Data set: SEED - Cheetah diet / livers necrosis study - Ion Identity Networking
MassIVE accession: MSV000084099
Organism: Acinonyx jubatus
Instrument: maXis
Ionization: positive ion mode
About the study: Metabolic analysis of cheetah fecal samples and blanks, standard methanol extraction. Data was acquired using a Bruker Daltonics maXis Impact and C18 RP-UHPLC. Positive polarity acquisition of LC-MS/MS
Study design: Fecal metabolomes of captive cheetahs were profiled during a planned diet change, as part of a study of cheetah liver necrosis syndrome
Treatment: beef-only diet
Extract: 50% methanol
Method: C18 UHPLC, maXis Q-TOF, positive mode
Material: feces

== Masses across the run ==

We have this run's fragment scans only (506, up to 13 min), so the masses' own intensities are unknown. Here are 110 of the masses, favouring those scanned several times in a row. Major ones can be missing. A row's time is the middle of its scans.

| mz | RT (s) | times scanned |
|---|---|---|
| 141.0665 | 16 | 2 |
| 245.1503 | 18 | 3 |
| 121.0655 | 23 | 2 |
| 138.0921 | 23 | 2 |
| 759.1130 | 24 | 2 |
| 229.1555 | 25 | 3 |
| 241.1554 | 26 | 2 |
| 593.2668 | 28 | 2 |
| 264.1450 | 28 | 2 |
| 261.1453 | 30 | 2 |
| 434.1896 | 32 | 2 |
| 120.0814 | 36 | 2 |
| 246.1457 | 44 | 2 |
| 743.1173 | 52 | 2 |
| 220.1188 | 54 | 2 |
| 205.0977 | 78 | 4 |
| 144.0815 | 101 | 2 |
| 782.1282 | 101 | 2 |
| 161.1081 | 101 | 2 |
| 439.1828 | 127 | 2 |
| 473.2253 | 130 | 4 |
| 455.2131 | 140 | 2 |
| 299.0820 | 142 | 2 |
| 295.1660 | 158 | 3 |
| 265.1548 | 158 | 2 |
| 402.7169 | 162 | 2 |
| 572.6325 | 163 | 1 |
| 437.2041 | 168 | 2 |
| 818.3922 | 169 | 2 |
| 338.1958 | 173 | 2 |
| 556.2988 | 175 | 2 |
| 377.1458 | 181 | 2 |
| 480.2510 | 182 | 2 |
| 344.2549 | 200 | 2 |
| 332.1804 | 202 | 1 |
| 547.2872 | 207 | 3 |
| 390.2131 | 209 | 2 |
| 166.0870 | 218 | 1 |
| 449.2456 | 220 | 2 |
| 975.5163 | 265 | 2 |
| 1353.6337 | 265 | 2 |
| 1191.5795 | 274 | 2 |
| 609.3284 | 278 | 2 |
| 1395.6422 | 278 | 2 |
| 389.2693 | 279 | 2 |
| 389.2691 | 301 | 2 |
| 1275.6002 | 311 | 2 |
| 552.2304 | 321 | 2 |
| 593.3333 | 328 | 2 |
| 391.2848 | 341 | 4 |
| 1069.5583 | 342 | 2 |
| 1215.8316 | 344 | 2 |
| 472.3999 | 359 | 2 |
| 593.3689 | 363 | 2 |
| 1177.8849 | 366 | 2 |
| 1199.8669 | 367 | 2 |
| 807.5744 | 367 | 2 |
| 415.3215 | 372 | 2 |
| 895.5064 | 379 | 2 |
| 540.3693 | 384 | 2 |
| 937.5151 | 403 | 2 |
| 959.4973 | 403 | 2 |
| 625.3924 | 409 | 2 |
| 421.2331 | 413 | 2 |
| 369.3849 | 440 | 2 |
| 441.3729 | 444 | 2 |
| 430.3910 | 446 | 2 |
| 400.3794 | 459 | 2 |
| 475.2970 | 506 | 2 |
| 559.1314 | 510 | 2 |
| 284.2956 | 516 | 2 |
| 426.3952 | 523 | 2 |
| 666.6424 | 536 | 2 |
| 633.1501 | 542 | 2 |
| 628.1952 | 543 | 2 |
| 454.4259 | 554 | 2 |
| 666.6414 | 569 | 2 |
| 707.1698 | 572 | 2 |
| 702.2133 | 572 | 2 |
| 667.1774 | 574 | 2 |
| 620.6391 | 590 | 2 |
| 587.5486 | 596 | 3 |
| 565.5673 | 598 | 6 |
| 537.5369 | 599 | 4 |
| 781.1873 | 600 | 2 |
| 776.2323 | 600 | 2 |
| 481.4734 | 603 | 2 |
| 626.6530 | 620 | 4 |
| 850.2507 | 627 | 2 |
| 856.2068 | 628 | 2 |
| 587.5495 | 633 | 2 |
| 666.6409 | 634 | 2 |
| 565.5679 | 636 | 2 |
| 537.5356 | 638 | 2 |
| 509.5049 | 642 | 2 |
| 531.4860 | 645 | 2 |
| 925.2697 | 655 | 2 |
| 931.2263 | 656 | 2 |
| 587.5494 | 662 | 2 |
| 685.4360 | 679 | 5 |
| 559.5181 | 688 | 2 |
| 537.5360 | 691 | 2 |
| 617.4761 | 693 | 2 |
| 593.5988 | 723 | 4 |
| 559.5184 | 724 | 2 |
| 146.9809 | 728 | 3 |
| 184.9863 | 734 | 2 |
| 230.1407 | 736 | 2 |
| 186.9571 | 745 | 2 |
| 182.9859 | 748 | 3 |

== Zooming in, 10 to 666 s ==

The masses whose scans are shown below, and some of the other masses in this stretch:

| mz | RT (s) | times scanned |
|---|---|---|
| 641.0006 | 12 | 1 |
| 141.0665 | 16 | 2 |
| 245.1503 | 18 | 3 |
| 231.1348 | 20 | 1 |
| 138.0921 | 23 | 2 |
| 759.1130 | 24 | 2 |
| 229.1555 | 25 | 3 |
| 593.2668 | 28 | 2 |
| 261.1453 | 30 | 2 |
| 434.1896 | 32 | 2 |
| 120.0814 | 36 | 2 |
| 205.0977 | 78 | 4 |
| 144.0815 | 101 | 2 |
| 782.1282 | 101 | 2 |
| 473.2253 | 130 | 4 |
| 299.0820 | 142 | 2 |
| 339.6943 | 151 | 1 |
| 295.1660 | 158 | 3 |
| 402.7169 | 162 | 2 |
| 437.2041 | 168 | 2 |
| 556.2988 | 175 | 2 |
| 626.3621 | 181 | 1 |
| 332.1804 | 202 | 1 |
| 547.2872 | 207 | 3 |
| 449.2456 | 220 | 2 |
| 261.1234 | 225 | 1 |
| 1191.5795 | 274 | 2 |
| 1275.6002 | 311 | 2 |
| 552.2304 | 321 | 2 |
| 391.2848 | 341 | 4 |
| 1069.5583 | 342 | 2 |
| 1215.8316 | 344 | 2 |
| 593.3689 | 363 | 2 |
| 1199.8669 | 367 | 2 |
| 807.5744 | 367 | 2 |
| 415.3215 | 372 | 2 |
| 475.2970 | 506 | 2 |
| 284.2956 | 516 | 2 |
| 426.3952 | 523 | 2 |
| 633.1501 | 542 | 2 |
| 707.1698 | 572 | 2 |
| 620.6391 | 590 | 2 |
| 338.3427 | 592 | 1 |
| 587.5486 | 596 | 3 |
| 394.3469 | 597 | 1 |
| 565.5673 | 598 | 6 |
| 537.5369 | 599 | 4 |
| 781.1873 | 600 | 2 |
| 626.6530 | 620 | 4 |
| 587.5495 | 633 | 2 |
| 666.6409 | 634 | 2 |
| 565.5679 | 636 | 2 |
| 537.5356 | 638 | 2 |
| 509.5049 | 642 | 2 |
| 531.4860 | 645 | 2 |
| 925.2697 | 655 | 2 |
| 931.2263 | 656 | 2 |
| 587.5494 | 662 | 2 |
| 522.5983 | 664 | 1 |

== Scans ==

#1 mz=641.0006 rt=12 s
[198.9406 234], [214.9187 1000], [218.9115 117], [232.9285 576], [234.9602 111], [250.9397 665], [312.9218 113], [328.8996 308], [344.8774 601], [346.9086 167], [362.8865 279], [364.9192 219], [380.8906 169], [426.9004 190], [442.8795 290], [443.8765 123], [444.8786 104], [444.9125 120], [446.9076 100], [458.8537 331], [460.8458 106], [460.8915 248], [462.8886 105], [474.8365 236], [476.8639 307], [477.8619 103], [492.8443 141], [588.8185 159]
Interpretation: Reads as inorganic or metal-containing ion. (p = 0.65)

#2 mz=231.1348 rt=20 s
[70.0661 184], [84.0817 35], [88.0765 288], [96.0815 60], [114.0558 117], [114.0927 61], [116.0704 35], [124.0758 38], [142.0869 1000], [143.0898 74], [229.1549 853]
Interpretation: By mass alone: 114.0927 C6H12NO+, 114.0558 C5H8NO2+, 96.0815 C6H10N+, 88.0765 C4H10NO+, 70.0661 C4H8N+. Often a marker: 70.0661 (proline immonium); isomers are possible. Formula: undetermined. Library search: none.

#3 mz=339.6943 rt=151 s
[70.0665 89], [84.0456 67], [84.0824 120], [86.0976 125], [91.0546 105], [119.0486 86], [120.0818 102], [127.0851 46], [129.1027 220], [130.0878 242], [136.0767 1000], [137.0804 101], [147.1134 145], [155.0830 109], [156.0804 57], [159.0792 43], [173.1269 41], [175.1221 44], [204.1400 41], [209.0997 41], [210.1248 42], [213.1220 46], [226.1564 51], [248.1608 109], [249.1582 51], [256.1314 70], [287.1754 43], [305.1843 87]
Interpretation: By mass alone: 136.0767 C8H10NO+, 130.0878 C6H12NO2+, 120.0818 C8H10N+, 91.0546 C7H7+, 86.0976 C5H12N+, 84.0456 C4H6NO+. Often a marker: 136.0767 (tyrosine immonium); isomers are possible. Formula: undetermined. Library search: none.

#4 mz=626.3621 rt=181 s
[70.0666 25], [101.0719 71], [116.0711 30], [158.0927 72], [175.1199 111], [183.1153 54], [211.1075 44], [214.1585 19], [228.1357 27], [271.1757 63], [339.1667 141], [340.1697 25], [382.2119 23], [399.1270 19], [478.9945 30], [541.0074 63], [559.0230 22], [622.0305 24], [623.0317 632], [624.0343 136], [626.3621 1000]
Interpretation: By mass alone: 158.0927 C6H12N3O2+, 101.0719 C4H9N2O+. Formula: undetermined. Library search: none.

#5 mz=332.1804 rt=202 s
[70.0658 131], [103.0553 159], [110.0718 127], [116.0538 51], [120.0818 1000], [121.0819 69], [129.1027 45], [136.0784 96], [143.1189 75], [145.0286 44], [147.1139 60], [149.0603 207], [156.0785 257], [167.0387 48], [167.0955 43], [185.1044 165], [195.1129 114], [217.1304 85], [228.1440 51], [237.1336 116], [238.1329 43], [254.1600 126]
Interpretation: By mass alone: 143.1189 C7H15N2O+, 120.0818 C8H10N+, 103.0553 C8H7+, 70.0658 C4H8N+. Often a marker: 120.0818 (phenylalanine immonium); isomers are possible. Formula: undetermined. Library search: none.

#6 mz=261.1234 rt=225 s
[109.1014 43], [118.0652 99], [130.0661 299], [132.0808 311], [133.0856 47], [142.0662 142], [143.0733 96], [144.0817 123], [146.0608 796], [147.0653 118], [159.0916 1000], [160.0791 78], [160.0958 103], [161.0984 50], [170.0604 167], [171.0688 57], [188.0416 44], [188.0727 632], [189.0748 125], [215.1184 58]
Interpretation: [M+H]+ of C14H16N2O3; a weak lead is 3-(1H-indol-3-yl)-2-(propanoylamino)propanoic acid, CCC(=O)NC(Cc1c[nH]c2ccccc12)C(=O)O or something close to it. The candidate was generated in silico. (p = 0.83). Class: Carboxylic acids and derivatives.
Annotated peaks:
109.1014 C8H13+ (C6H4N2O3 lost)
118.0652 C8H8N+ (C6H9NO3 lost)
130.0661 C9H8N+ (C5H9NO3 lost)
132.0808 C9H10N+ (C5H7NO3 lost)
142.0662 C10H8N+ (C4H9NO3 lost)
144.0817 C10H10N+ (C4H7NO3 lost)
146.0608 C9H8NO+ (C5H9NO2 lost)
159.0916 C10H11N2+ (C4H6O3 lost)
170.0604 C11H8NO+ (C3H9NO2 lost)
215.1184 C13H15N2O+ (CH2O2 lost)

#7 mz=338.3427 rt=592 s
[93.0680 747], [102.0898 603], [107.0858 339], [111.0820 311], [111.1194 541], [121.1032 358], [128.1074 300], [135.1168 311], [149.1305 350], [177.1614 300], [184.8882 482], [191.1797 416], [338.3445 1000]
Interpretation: Ion formula C22H44NO+; adduct and structure open. A better scan would help confirm this. Much of the strong signal is not assigned to this ion.

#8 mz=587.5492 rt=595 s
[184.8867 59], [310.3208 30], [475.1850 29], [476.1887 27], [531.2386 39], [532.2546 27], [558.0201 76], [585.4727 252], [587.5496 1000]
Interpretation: Ion formula C36H72N2NaO2+; adduct and structure open. This ion alone may not settle the call.

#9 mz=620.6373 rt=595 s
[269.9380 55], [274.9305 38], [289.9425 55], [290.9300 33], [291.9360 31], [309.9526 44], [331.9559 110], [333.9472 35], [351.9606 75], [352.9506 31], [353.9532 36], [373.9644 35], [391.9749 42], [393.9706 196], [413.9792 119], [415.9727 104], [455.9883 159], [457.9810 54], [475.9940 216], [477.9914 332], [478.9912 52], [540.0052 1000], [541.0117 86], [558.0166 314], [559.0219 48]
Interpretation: Reads as inorganic or metal-containing ion. (p = 0.80)

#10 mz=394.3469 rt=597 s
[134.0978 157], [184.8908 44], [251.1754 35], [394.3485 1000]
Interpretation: Ion C28H44N+, likely [M+H]+ of C28H43N; structure open. (p = 0.72).
Annotated peaks:
134.0978 C9H12N+
394.3485 C28H44N+ (precursor)
Structure candidates for C28H43N [M+H]+, most likely first:
18% DODPA, CC(C)(C)CC(C)(C)c1ccc(Nc2ccc(C(C)(C)CC(C)(C)C)cc2)cc1
82% not listed

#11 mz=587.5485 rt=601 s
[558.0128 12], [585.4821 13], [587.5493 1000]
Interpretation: Ion formula C36H72N2NaO2+; adduct and structure open. This ion alone may not settle the call.

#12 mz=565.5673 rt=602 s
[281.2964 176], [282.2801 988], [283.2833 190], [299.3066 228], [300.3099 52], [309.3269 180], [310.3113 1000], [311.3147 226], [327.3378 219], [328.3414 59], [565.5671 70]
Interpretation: [M+H]+ of C36H72N2O2; probably N-[2-(hexadecanoylamino)ethyl]octadecanamide, CCCCCCCCCCCCCCCCCC(=O)NCCNC(=O)CCCCCCCCCCCCCCC or a near isomer. (p = 0.73). Class: Fatty Acyls.
Annotated peaks:
281.2964 C18H37N2+
282.2801 C18H36NO+
299.3066 C18H39N2O+
309.3269 C20H41N2+
310.3113 C20H40NO+
327.3378 C20H43N2O+
565.5671 C36H73N2O2+ (precursor)

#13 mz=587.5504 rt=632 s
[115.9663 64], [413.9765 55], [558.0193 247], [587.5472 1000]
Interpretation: Ion formula C36H72N2NaO2+; adduct and structure open. This ion alone may not settle the call.

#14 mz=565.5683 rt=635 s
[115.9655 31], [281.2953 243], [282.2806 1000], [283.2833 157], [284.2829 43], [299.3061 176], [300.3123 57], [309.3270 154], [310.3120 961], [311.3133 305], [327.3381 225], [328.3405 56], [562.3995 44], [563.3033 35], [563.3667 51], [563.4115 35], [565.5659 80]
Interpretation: [M+H]+ of C36H72N2O2; probably N-[2-(hexadecanoylamino)ethyl]octadecanamide, CCCCCCCCCCCCCCCCCC(=O)NCCNC(=O)CCCCCCCCCCCCCCC or a near isomer. (p = 0.73). Class: Fatty Acyls.
Annotated peaks:
281.2953 C18H37N2+
282.2806 C18H36NO+
299.3061 C18H39N2O+
309.3270 C20H41N2+
310.3120 C20H40NO+
327.3381 C20H43N2O+
565.5659 C36H73N2O2+ (precursor)

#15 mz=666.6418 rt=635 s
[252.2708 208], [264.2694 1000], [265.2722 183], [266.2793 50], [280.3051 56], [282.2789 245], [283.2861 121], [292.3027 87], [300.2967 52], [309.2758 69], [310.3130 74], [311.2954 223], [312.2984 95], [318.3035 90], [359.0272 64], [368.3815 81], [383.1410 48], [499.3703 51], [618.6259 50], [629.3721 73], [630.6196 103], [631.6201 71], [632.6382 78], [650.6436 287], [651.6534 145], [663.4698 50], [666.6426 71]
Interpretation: Ion C42H84NO4+, likely [M+H]+ of C42H83NO4; structure open. (p = 0.94). Class: Sphingolipids.
Annotated peaks:
252.2708 C17H34N+
264.2694 C18H34N+
282.2789 C18H36NO+
292.3027 C20H38N+
310.3130 C20H40NO+
311.2954 C20H39O2+
318.3035 C18H40NO3+
630.6196 C42H80NO2+ (2 H2O lost)
666.6426 C42H84NO4+ (precursor)

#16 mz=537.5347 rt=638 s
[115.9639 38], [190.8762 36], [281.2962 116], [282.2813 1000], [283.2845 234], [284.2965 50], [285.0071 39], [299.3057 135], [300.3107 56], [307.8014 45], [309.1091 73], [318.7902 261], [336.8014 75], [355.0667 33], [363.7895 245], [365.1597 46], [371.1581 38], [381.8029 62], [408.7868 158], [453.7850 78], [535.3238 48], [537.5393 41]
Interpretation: [M+H]+ of C34H68N2O2; a weak lead is N-[2-(hexadecanoylamino)ethyl]hexadecanamide, CCCCCCCCCCCCCCCC(=O)NCCNC(=O)CCCCCCCCCCCCCCC or something close to it. (p = 0.63). Class: Fatty Acyls.
Annotated peaks:
281.2962 C18H37N2+
282.2813 C18H36NO+
284.2965 C18H38NO+
299.3057 C18H39N2O+
537.5393 C34H69N2O2+ (precursor)

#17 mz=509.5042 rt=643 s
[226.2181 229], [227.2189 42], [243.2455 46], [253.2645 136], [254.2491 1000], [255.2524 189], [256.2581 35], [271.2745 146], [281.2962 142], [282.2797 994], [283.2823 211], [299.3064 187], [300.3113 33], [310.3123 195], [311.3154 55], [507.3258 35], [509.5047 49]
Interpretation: [M+H]+ of C32H64N2O2; a weak lead is N-[2-(tetradecanoylamino)ethyl]hexadecanamide, CCCCCCCCCCCCCCCC(=O)NCCNC(=O)CCCCCCCCCCCCC or something close to it. (p = 0.50). Class: Fatty Acyls.
Annotated peaks:
226.2181 C14H28NO+
243.2455 C14H31N2O+
253.2645 C16H33N2+
254.2491 C16H32NO+
271.2745 C16H35N2O+
281.2962 C18H37N2+
282.2797 C18H36NO+
299.3064 C18H39N2O+
310.3123 C20H40NO+ (C12H25NO lost)
509.5047 C32H65N2O2+ (precursor)

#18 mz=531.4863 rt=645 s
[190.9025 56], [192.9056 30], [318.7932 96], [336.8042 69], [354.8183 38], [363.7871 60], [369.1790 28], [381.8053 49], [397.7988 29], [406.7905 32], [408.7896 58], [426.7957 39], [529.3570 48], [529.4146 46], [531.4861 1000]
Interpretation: Appears at about the same time as scan 17, and the two masses fit one molecule, C32H64N2O2, as [M+H]+ there and [M+Na]+ here. The ion is then C32H64N2NaO2+.

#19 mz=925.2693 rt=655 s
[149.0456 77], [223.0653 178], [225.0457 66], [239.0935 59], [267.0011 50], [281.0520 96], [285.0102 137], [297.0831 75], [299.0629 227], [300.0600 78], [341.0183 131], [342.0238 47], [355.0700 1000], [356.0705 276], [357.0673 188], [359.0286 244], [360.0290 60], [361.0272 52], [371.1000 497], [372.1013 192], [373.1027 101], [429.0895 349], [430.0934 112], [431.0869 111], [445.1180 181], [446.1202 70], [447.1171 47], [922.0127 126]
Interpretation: Reads as siloxane background ion. (p = 0.95)

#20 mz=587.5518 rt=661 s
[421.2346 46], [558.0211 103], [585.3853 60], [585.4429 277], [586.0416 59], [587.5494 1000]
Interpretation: Ion formula C36H72N2NaO2+; adduct and structure open. This ion alone may not settle the call.

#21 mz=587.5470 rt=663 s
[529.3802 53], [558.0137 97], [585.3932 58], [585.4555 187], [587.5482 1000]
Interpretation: Reads as inorganic or metal-containing ion. A better scan would help confirm this. (p = 0.75)

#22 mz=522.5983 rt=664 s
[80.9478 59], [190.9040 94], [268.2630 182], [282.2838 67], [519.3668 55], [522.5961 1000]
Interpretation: Ion formula probably C36H76N+.

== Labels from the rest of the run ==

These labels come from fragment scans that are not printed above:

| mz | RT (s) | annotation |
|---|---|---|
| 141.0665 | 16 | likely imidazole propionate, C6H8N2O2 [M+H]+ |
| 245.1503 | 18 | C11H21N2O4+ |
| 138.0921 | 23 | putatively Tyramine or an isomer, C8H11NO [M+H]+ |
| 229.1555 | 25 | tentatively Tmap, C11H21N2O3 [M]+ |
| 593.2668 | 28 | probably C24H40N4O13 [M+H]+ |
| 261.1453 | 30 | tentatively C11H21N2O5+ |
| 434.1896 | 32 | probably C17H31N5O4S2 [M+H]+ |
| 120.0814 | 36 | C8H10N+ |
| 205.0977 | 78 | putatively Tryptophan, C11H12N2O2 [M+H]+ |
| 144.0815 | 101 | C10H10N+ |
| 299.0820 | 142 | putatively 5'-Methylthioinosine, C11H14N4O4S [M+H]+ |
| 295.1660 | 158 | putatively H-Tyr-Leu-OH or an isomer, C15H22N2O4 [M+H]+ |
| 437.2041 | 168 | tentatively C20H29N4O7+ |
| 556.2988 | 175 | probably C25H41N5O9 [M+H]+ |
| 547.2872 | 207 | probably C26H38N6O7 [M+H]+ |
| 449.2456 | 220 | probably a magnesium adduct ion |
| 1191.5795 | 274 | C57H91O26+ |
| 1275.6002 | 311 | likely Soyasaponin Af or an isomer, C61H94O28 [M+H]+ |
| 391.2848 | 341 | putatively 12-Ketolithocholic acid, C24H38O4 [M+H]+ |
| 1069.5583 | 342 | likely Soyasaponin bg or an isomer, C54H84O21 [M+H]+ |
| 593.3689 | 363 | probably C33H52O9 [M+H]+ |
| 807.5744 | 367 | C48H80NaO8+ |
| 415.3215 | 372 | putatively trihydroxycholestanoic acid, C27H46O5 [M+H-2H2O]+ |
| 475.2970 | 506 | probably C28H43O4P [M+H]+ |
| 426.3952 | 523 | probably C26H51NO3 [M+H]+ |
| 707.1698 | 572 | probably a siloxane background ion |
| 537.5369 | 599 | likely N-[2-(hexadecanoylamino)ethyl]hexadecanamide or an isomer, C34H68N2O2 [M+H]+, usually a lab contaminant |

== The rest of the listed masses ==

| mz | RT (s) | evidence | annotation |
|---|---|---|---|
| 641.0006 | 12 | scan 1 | probably an inorganic or metal-containing ion |
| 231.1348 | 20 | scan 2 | no label |
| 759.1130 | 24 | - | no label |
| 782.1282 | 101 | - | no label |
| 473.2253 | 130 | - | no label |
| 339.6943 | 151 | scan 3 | no label |
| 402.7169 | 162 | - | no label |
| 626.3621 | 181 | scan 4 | no label |
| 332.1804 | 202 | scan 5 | no label |
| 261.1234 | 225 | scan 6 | tentatively 3-(1H-indol-3-yl)-2-(propanoylamino)propanoic acid or an isomer, C14H16N2O3 [M+H]+ |
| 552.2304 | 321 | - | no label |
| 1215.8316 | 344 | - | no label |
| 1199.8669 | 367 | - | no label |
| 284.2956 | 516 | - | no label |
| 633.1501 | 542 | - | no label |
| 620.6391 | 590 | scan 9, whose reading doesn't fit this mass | no label |
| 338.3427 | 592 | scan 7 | probably C22H44NO+ (the spectrum may be mixed) |
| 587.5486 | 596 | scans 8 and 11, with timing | probably [M+Na]+ of the molecule that gives 565.5673 (likely N-[2-(hexadecanoylamino)ethyl]octadecanamide or an isomer), usually a lab contaminant |
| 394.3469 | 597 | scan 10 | probably C28H43N [M+H]+ |
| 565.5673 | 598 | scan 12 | likely N-[2-(hexadecanoylamino)ethyl]octadecanamide or an isomer, C36H72N2O2 [M+H]+, usually a lab contaminant |
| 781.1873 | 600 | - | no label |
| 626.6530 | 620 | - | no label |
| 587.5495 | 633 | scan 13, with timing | probably [M+Na]+ of the molecule that gives 565.5679 (likely N-[2-(hexadecanoylamino)ethyl]octadecanamide or an isomer), usually a lab contaminant |
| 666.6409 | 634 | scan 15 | probably C42H83NO4 [M+H]+ |
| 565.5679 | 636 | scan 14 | likely N-[2-(hexadecanoylamino)ethyl]octadecanamide or an isomer, C36H72N2O2 [M+H]+, usually a lab contaminant |
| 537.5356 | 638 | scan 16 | tentatively N-[2-(hexadecanoylamino)ethyl]hexadecanamide or an isomer, C34H68N2O2 [M+H]+, usually a lab contaminant |
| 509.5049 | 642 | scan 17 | tentatively N-[2-(tetradecanoylamino)ethyl]hexadecanamide or an isomer, C32H64N2O2 [M+H]+, usually a lab contaminant |
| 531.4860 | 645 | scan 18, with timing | probably [M+Na]+ of the molecule that gives 509.5049 (C32H64N2O2), usually a lab contaminant |
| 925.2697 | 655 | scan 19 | probably a siloxane background ion |
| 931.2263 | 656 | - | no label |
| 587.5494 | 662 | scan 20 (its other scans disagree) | probably C36H72N2NaO2+ |
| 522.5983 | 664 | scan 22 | tentatively C36H76N+ |

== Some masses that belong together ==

- At 598 s, 2 masses probably come from one molecule, likely N-[2-(hexadecanoylamino)ethyl]octadecanamide or an isomer (C36H72N2O2), usually a lab contaminant: 565.5673 [M+H]+ and 587.5486 [M+Na]+.
- At 636 s, 2 masses probably come from one molecule, likely N-[2-(hexadecanoylamino)ethyl]octadecanamide or an isomer (C36H72N2O2), usually a lab contaminant: 565.5679 [M+H]+ and 587.5495 [M+Na]+.
- At 642 s, 2 masses probably come from one molecule, tentatively N-[2-(tetradecanoylamino)ethyl]hexadecanamide or an isomer (C32H64N2O2), usually a lab contaminant: 509.5049 [M+H]+ and 531.4860 [M+Na]+.